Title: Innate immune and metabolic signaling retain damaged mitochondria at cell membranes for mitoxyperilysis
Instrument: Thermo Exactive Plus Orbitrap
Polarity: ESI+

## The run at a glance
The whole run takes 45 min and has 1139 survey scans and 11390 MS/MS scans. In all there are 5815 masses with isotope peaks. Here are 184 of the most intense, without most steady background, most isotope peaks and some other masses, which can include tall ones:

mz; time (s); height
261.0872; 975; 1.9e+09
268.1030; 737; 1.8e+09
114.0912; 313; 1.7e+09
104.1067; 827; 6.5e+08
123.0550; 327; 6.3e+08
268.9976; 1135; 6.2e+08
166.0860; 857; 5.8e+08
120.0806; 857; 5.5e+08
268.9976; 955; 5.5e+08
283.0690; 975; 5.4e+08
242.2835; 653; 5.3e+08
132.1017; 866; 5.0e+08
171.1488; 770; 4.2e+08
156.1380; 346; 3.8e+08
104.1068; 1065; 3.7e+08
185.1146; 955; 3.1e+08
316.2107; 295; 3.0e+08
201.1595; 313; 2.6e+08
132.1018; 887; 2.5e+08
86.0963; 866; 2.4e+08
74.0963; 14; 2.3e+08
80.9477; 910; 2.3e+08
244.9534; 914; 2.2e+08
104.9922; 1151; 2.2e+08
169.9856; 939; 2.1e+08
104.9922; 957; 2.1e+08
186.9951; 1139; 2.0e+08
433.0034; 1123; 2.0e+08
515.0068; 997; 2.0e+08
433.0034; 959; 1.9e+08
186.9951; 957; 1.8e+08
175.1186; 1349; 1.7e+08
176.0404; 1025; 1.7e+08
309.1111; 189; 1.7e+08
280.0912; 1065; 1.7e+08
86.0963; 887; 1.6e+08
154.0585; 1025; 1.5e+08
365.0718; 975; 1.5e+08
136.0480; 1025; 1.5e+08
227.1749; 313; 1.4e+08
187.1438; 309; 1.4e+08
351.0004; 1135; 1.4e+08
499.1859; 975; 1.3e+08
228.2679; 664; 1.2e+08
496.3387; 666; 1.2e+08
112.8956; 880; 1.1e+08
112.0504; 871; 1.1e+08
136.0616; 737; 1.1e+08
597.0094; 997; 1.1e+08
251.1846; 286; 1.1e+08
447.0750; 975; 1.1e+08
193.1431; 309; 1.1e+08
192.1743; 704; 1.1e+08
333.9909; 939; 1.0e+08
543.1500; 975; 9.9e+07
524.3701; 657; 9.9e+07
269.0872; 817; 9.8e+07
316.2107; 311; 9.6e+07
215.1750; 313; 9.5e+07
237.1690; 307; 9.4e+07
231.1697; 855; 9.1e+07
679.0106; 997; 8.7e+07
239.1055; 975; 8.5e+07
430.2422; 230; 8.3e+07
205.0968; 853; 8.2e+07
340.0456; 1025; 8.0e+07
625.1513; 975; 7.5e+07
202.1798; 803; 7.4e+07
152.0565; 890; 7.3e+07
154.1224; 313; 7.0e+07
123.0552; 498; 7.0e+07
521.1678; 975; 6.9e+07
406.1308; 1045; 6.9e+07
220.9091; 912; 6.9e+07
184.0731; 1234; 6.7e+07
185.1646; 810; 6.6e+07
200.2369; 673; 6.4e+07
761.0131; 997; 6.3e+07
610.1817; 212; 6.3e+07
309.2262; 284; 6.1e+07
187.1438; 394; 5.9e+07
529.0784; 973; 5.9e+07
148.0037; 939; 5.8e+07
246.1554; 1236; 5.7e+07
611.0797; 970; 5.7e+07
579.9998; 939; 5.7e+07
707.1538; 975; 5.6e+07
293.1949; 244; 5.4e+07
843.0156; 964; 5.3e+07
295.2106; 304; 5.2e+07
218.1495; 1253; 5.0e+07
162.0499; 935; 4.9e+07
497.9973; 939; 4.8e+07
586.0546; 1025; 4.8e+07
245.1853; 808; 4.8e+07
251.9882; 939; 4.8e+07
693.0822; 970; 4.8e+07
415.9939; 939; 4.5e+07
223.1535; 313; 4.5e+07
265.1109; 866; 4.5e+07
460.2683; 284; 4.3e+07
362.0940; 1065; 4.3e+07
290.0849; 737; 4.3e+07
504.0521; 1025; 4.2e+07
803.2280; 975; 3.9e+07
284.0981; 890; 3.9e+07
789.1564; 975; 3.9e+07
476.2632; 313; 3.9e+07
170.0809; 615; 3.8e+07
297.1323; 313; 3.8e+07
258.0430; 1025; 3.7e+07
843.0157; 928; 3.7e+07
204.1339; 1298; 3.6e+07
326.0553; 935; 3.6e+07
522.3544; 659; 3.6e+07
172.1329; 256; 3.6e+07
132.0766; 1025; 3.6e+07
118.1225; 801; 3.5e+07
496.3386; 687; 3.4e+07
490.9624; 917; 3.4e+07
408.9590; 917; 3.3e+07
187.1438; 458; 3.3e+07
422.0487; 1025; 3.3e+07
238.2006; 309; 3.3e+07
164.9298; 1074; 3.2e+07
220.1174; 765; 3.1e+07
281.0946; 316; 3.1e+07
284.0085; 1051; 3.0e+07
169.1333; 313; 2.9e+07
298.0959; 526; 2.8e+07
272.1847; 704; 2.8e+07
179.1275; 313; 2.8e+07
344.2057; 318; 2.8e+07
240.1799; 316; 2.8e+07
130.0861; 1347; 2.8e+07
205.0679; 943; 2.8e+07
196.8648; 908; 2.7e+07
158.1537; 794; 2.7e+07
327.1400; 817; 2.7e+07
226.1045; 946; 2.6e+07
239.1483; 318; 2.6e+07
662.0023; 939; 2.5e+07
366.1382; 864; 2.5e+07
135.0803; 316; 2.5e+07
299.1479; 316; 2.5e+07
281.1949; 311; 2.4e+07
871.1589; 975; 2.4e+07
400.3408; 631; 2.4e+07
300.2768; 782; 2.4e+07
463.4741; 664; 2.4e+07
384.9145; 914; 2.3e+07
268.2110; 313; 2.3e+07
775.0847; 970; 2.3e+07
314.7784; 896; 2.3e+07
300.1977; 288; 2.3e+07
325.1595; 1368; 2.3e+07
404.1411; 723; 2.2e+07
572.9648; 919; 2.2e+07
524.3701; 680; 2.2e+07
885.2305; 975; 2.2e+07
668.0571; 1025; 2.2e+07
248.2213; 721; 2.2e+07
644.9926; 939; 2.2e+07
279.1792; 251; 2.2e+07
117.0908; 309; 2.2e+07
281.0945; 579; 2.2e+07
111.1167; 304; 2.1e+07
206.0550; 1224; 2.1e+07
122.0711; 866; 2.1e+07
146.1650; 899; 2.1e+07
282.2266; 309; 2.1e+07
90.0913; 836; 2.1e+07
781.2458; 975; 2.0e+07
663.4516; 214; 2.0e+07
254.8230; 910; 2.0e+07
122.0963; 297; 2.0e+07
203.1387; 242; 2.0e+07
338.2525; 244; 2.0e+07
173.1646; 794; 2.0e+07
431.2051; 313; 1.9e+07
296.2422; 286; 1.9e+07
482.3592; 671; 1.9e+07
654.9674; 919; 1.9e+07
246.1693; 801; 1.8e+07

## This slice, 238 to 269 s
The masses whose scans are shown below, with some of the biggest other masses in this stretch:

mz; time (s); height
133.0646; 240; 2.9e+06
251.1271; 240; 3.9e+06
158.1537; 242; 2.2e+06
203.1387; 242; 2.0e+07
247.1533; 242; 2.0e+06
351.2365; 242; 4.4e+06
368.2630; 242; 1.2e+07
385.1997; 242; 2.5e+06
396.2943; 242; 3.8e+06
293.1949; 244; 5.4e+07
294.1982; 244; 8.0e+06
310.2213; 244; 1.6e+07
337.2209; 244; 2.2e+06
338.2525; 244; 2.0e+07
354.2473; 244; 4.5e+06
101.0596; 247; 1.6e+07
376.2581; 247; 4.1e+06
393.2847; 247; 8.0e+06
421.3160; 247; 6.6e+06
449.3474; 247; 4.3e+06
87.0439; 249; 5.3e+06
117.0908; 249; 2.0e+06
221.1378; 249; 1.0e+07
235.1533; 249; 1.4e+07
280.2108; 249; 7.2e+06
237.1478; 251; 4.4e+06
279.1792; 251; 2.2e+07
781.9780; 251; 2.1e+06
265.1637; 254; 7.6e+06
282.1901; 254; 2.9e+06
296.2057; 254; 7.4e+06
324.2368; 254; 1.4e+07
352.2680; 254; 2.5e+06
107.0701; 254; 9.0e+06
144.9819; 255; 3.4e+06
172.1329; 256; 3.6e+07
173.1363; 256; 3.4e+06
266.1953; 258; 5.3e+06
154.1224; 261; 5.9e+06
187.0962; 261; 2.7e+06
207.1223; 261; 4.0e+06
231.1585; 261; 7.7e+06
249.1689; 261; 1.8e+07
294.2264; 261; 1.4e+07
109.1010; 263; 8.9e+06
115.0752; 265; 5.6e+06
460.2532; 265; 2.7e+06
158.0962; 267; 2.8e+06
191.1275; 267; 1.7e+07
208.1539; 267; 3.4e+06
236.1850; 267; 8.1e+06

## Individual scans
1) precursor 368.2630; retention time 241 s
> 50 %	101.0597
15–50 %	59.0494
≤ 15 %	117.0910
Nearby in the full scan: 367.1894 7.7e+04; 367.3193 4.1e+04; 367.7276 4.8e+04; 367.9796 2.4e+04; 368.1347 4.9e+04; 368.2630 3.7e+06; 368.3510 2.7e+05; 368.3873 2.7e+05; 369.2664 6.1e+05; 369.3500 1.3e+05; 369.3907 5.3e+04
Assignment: C17H38NO7+; most likely C17H34O7 as [M+NH4]+. No structure assigned. Confidence 0.97.
Fragment ions:
- 59.0494: C3H7O+
- 101.0597: C5H9O2+
Structure candidates for C17H34O7 [M+NH4]+, most likely first:
- CC(=O)OCC(C)OCC(C)OCC(C)OCC(C)OCC(C)O (in silico), p=0.08
- CC(=O)OCCCOCCCOCCCOCCCOCCCO (in silico), p=0.05
- CC(=O)OC(C)COC(C)COC(C)COC(C)COC(C)CO (in silico), p=0.03
- not listed, p=0.84

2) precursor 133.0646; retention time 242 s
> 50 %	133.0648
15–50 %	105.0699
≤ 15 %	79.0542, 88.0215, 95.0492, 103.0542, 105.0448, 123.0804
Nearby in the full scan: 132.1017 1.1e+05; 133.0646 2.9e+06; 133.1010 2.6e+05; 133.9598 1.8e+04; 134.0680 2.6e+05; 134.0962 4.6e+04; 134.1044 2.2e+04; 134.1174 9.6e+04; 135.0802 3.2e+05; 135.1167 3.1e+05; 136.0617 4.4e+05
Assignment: Ion formula C9H9O+; adduct and structure open. Confidence 1.00. Class: Benzene and substituted derivatives.
Fragment ions:
- 79.0542: C6H7+ loss of C3H2O
- 95.0492: C6H7O+ loss of C3H2
- 103.0542: C8H7+ loss of CH2O
- 105.0699: C8H9+ loss of CO
- 133.0648: C9H9O+ precursor

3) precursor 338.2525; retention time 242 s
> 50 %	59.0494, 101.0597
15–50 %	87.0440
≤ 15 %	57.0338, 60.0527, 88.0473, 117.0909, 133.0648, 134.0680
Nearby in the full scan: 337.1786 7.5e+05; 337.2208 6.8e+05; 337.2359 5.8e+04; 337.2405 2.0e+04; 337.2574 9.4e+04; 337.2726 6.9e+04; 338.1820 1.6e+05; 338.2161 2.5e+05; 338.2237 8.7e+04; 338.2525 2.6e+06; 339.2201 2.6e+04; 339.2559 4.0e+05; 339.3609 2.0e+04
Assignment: Ion formula C16H36NO6+; adduct and structure open. Confidence 0.95.
Fragment ions:
- 57.0338: C3H5O+
- 59.0494: C3H7O+
- 87.0440: C4H7O2+
- 101.0597: C5H9O2+
- 117.0909: C6H13O2+
- 133.0648: C9H9O+

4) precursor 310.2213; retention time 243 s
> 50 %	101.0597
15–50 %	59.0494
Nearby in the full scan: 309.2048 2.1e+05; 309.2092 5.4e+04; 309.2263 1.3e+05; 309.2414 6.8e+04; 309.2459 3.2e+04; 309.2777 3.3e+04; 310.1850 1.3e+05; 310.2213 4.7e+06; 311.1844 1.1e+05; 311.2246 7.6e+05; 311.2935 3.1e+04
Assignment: Ion formula C14H32NO6+; adduct and structure open. Confidence 1.00.
Fragment ions:
- 59.0494: C3H7O+
- 101.0597: C5H9O2+

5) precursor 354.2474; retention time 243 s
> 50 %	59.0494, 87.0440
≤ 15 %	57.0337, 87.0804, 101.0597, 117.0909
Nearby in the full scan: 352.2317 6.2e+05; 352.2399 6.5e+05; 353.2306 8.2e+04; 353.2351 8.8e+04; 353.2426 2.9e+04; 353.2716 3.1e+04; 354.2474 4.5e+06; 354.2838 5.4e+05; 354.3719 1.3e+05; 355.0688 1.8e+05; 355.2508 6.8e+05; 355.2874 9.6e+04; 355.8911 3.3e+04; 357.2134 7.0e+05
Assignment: C16H36NO7+; most likely C16H32O7 as [M+NH4]+. No structure assigned. Confidence 0.97.
Fragment ions:
- 57.0337: C3H5O+
- 59.0494: C3H7O+
- 87.0440: C4H7O2+
- 87.0804: C5H11O+
- 101.0597: C5H9O2+
- 117.0909: C6H13O2+
Structure candidates for C16H32O7 [M+NH4]+, most likely first:
- CC(O)COC(C)COC(C)COC(C)COC(C)COC=O (in silico), p=0.11
- CC(COC(C)COC(C)COC(C)COC(C)CO)OC=O (in silico), p=0.05
- not listed, p=0.84

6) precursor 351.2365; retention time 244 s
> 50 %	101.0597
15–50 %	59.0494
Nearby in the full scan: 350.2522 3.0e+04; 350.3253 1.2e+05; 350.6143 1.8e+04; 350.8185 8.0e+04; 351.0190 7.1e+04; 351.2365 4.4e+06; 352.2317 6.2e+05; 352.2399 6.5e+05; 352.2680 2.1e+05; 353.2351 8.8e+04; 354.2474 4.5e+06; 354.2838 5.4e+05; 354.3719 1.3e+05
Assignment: Appears at about the same time as scan 1, and the two masses fit one molecule, C17H34O7, as [M+NH4]+ there and [M+H]+ here. So this ion is probably C17H35O7+.
Fragment ions:
- 59.0494: C3H7O+
- 101.0597: C5H9O2+

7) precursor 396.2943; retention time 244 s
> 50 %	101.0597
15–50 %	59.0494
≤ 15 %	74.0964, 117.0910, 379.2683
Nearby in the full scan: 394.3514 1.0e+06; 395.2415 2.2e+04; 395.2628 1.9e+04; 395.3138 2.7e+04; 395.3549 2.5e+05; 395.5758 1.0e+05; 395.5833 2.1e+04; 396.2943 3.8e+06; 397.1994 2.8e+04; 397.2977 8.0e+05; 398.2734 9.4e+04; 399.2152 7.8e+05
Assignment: C19H42NO7+; most likely C19H38O7 as [M+NH4]+. No structure assigned. Confidence 0.82.
Fragment ions:
- 59.0494: C3H7O+
- 101.0597: C5H9O2+

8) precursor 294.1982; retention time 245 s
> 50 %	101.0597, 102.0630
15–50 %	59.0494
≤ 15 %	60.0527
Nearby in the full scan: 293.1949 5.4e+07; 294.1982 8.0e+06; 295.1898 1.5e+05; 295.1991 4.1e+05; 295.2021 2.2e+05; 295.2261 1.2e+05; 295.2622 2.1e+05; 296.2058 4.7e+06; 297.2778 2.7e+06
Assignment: C14H29O6+; most likely C14H28O6 as [M+H]+. No structure assigned. What was isolated is the M+1 isotope of that ion. Confidence 0.92.

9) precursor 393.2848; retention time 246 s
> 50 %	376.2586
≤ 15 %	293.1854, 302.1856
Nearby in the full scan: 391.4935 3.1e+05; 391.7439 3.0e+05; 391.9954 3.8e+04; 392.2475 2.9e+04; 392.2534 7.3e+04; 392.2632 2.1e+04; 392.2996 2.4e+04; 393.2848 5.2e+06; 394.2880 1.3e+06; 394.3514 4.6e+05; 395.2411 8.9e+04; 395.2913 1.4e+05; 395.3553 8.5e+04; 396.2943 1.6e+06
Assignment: [M+NH4]+ of C21H33N3O3; best candidate, uncertain: CC(C)(C)C(=O)Nc1cc(NC(=O)C(C)(C)C)cc(NC(=O)C(C)(C)C)c1. Confidence 0.65. Class: Benzene and substituted derivatives.
Fragment ions:
- 376.2586: C21H34N3O3+ loss of NH3
Structure candidates for C21H33N3O3 [M+NH4]+, most likely first:
- CC(C)(C)C(=O)Nc1cc(NC(=O)C(C)(C)C)cc(NC(=O)C(C)(C)C)c1, p=0.65
- N-[3,5-bis(2-methylbutanoylamino)phenyl]-2-methylbutanamide, CCC(C)C(=O)Nc1cc(NC(=O)C(C)CC)cc(NC(=O)C(C)CC)c1, p=0.05
- not listed, p=0.30

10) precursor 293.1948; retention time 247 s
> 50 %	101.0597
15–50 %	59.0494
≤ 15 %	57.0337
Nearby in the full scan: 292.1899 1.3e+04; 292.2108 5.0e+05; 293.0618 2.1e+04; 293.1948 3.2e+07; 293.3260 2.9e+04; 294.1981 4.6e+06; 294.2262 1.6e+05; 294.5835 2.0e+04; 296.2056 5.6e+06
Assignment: C14H29O6+; most likely C14H28O6 as [M+H]+. No structure assigned. Confidence 0.99.
Fragment ions:
- 59.0494: C3H7O+
- 101.0597: C5H9O2+

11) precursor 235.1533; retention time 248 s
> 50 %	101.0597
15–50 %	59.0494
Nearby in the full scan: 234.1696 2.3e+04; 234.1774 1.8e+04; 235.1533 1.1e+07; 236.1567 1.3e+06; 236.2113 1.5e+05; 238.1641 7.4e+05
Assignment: C11H23O5+; most likely C11H22O5 as [M+H]+. No structure assigned. Confidence 0.97.
Fragment ions:
- 59.0494: C3H7O+
- 101.0597: C5H9O2+

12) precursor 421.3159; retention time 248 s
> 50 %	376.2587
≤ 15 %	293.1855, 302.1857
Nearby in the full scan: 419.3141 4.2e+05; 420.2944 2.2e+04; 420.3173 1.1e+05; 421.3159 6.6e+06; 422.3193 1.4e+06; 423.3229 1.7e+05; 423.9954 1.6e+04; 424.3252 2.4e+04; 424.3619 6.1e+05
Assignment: Mass differences fit C2H7N to 376.2587. Candidate ion formulas, none certain: C23H41N4O3+, score 0.81. The first would be C23H40N4O3 as [M+H]+. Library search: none.

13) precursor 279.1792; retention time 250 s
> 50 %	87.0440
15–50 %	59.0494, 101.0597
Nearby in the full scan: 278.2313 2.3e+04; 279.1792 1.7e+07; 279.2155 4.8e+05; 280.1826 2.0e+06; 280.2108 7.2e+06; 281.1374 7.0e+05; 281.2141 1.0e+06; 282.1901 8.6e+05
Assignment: C13H27O6+; most likely C13H26O6 as [M+H]+. No structure assigned. Confidence 0.89.
Fragment ions:
- 59.0494: C3H7O+
- 87.0440: C4H7O2+
- 101.0597: C5H9O2+

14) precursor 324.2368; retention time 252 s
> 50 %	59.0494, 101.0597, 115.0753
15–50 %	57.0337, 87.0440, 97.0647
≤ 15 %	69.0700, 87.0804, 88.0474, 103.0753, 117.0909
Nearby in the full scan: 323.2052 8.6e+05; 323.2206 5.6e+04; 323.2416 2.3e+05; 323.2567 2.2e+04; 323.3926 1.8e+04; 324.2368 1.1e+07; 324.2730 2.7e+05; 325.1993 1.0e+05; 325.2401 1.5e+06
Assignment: Best ion formula, uncertain: C15H34NO6+. Confidence 0.75.
Fragment ions:
- 57.0337: C3H5O+
- 59.0494: C3H7O+
- 69.0700: C5H9+
- 87.0440: C4H7O2+
- 87.0804: C5H11O+
- 97.0647: C6H9O+
- 101.0597: C5H9O2+
- 103.0753: C5H11O2+
- 115.0753: C6H11O2+
- 117.0909: C6H13O2+

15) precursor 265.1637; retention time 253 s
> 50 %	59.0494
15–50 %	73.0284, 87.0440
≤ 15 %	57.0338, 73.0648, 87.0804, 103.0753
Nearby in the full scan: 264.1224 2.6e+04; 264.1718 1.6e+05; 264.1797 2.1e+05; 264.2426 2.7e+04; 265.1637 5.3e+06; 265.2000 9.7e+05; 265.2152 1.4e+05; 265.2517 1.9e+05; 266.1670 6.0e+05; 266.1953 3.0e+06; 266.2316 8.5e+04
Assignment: Ion formula C12H25O6+; adduct and structure open. Confidence 0.99.
Fragment ions:
- 57.0338: C3H5O+
- 59.0494: C3H7O+
- 73.0284: C3H5O2+
- 73.0648: C4H9O+
- 87.0440: C4H7O2+
- 103.0753: C5H11O2+

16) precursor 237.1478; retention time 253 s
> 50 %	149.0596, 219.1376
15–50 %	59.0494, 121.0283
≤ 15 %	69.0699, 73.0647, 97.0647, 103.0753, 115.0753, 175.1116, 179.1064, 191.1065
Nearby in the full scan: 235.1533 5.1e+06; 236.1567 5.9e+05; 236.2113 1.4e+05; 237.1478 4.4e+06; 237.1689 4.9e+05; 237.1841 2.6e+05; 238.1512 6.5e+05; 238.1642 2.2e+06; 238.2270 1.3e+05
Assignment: Ion formula C14H21O3+; adduct and structure open. Confidence 0.99.
Fragment ions:
- 59.0494: C3H7O+
- 69.0699: C5H9+
- 121.0283: C7H5O2+
- 149.0596: C9H9O2+ loss of C5H12O
- 219.1376: C14H19O2+ loss of H2O

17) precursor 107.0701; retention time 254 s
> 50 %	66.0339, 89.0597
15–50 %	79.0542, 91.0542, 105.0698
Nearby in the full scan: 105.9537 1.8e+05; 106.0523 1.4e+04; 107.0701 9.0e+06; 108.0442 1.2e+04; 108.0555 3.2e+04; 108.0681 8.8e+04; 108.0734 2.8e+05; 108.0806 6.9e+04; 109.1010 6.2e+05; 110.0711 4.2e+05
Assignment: Ion formula C4H11O3+; adduct and structure open. Some main peaks are unassigned, so the spectrum may be mixed.

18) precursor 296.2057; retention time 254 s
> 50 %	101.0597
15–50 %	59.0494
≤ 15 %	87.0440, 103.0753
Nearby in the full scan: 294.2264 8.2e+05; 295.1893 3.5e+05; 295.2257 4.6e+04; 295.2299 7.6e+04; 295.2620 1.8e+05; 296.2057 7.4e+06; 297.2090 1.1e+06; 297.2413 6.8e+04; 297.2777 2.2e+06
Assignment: Comes out with scan 13, and the two masses fit one molecule, C13H26O6, as [M+H]+ there and [M+NH4]+ here. The ion is then C13H30NO6+.
Fragment ions:
- 59.0494: C3H7O+
- 87.0440: C4H7O2+
- 101.0597: C5H9O2+
- 103.0753: C5H11O2+

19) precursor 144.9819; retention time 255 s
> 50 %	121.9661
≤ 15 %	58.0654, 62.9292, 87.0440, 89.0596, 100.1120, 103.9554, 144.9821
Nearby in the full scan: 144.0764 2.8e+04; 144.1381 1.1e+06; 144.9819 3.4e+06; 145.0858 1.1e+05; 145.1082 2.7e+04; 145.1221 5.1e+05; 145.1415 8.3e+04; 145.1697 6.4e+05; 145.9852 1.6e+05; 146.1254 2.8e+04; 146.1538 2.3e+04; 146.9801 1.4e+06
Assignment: Reads as inorganic or metal-containing ion. This scan alone may not settle the call. Confidence 0.78.

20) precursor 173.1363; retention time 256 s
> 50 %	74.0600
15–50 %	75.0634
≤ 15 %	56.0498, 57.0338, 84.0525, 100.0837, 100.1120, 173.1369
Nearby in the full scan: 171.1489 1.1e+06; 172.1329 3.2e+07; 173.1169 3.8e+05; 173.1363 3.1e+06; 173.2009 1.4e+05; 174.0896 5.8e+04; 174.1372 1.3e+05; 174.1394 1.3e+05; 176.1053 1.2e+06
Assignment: [M+H]+ of C9H17NO2, probably CC1(C)CC(=O)CC(C)(C)N1O. What was isolated is the M+1 isotope of that ion. Confidence 0.73.

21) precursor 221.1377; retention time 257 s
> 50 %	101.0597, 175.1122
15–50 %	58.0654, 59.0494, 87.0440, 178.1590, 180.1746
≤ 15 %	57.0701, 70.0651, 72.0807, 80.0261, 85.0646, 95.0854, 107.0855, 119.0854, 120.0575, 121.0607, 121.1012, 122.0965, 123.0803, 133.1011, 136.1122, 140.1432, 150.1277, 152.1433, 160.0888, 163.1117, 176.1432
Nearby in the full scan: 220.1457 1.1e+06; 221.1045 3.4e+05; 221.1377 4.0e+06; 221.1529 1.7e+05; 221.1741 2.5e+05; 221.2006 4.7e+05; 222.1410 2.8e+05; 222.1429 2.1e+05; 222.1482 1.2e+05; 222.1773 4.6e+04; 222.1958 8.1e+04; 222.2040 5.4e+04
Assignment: Best ion formula, uncertain: C10H21O5+. Confidence 0.53.
Fragment ions:
- 59.0494: C3H7O+
- 85.0646: C5H9O+
- 87.0440: C4H7O2+
- 101.0597: C5H9O2+
- 119.0854: C9H11+
- 120.0575: C8H8O+•
- 121.1012: C9H13+
- 123.0803: C8H11O+

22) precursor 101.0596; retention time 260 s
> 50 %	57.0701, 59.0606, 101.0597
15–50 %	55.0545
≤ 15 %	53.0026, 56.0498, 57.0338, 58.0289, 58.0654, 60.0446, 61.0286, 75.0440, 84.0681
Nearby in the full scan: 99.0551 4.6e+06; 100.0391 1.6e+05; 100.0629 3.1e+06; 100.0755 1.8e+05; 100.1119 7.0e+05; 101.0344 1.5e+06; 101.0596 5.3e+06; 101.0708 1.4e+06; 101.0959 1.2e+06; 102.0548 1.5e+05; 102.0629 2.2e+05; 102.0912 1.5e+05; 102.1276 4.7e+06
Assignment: This mass peaks at the same time as that of scan 10, which has this ion among its fragments, so it may be a piece broken off in the ion source. From this scan alone: C5H9O2+; most likely C5H8O2 as [M+H]+. No structure assigned. Confidence 0.98.
Fragment ions:
- 53.0026: C3HO+
- 55.0545: C4H7+ loss of CH2O2
- 57.0338: C3H5O+ loss of C2H4O
- 57.0701: C4H9+ loss of CO2
- 101.0597: C5H9O2+ precursor
Structure candidates for C5H8O2 [M+H]+, most likely first:
- 2(3H)-Furanone, dihydro-3-methyl-, (R)-, CC1CCOC1=O, p=0.13
- not listed, p=0.87

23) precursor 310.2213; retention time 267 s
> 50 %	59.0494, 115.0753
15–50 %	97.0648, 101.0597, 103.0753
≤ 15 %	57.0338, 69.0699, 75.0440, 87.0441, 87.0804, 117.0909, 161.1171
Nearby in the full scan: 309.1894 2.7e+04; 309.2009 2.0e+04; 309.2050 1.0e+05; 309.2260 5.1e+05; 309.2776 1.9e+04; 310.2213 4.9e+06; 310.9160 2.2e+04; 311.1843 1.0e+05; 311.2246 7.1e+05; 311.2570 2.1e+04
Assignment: This mass peaks at the same time as that of scan 10, and together they fit one molecule, C14H28O6, as [M+H]+ there and [M+NH4]+ here. The ion is then C14H32NO6+.
Fragment ions:
- 57.0338: C3H5O+
- 59.0494: C3H7O+
- 69.0699: C5H9+
- 75.0440: C3H7O2+
- 87.0804: C5H11O+
- 97.0648: C6H9O+
- 101.0597: C5H9O2+
- 103.0753: C5H11O2+
- 115.0753: C6H11O2+

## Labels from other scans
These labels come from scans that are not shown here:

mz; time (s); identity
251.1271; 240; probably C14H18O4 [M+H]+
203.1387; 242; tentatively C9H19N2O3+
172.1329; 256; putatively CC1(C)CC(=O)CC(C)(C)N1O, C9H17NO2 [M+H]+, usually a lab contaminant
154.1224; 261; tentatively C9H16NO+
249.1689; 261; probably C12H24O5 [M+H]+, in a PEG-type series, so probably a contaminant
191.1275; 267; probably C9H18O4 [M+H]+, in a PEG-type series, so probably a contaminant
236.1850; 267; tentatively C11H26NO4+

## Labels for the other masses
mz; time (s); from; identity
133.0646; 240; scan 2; C9H9O+
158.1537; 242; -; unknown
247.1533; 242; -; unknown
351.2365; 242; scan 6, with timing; probably [M+H]+ of the molecule that gives 368.2630 (C17H34O7)
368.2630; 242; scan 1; probably C17H34O7 [M+NH4]+
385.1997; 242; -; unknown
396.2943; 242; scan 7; probably C19H38O7 [M+NH4]+
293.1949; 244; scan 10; probably C14H28O6 [M+H]+, in a PEG-type series, so probably a contaminant
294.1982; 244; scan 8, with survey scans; probably an isotope peak of 293.1949
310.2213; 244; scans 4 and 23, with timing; probably [M+NH4]+ of the molecule that gives 293.1949 (C14H28O6), in a PEG-type series, so probably a contaminant
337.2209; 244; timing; probably [M+H]+ of the molecule that gives 354.2473 (C16H32O7)
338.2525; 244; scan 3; C16H36NO6+
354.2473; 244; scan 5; probably C16H32O7 [M+NH4]+
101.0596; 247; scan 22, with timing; C5H9O2+, probably an in-source fragment of the molecule that gives 293.1949 (C14H28O6), in a PEG-type series, so probably a contaminant
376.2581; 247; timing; probably [M+H]+ of the molecule that gives 393.2847 (C21H33N3O3), usually a lab contaminant
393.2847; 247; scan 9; tentatively CC(C)(C)C(=O)Nc1cc(NC(=O)C(C)(C)C)cc(NC(=O)C(C)(C)C)c1, C21H33N3O3 [M+NH4]+, usually a lab contaminant
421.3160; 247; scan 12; unknown
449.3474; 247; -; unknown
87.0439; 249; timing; probably an in-source fragment of the molecule that gives 279.1792 (C13H26O6), in a PEG-type series, so probably a contaminant
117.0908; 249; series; likely an ethoxylated polymer, one of a series 44.026 Da apart in neutral mass
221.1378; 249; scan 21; tentatively C10H21O5+
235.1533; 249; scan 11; probably C11H22O5 [M+H]+, in a PEG-type series, so probably a contaminant
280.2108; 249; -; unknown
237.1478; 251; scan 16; C14H21O3+
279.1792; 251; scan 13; probably C13H26O6 [M+H]+, in a PEG-type series, so probably a contaminant
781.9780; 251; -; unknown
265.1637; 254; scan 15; C12H25O6+
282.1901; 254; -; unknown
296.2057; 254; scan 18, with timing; probably [M+NH4]+ of the molecule that gives 279.1792 (C13H26O6), in a PEG-type series, so probably a contaminant
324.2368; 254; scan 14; tentatively C15H34NO6+
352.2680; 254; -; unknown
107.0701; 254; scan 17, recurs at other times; probably C4H11O3+ (the spectrum may be mixed) (perhaps background, or a peak's tail)
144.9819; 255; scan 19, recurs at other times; probably an inorganic or metal-containing ion (perhaps background, or a peak's tail)
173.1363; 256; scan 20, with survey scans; probably an isotope peak of 172.1329
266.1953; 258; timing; probably [M+NH4]+ of the molecule that gives 249.1689 (C12H24O5), in a PEG-type series, so probably a contaminant
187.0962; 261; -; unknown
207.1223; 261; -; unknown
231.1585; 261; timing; probably [M+H-H2O]+ of the molecule that gives 249.1689 (C12H24O5), in a PEG-type series, so probably a contaminant
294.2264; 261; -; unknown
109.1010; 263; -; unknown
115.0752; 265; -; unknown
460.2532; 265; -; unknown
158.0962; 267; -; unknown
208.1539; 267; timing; probably [M+NH4]+ of the molecule that gives 191.1275 (C9H18O4), in a PEG-type series, so probably a contaminant

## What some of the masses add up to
- At 242 s, 2 masses probably come from one molecule, C17H34O7: 368.2630 [M+NH4]+ and 351.2365 [M+H]+.
- At 244 s, 3 masses probably come from one molecule, C14H28O6, in a PEG-type series, so probably a contaminant: 293.1949 [M+H]+, 310.2213 [M+NH4]+ and 101.0596 fragment.
- At 244 s, 2 masses probably come from one molecule, C16H32O7: 354.2473 [M+NH4]+ and 337.2209 [M+H]+.
- At 247 s, 2 masses probably come from one molecule, tentatively CC(C)(C)C(=O)Nc1cc(NC(=O)C(C)(C)C)cc(NC(=O)C(C)(C)C)c1 (C21H33N3O3), usually a lab contaminant: 393.2847 [M+NH4]+ and 376.2581 [M+H]+.
- At 251 s, 3 masses probably come from one molecule, C13H26O6, in a PEG-type series, so probably a contaminant: 279.1792 [M+H]+, 296.2057 [M+NH4]+ and 87.0439 fragment.
- At 261 s, 3 masses probably come from one molecule, C12H24O5, in a PEG-type series, so probably a contaminant: 249.1689 [M+H]+, 266.1953 [M+NH4]+ and 231.1585 [M+H-H2O]+.
- At 267 s, 2 masses probably come from one molecule, C9H18O4, in a PEG-type series, so probably a contaminant: 191.1275 [M+H]+ and 208.1539 [M+NH4]+.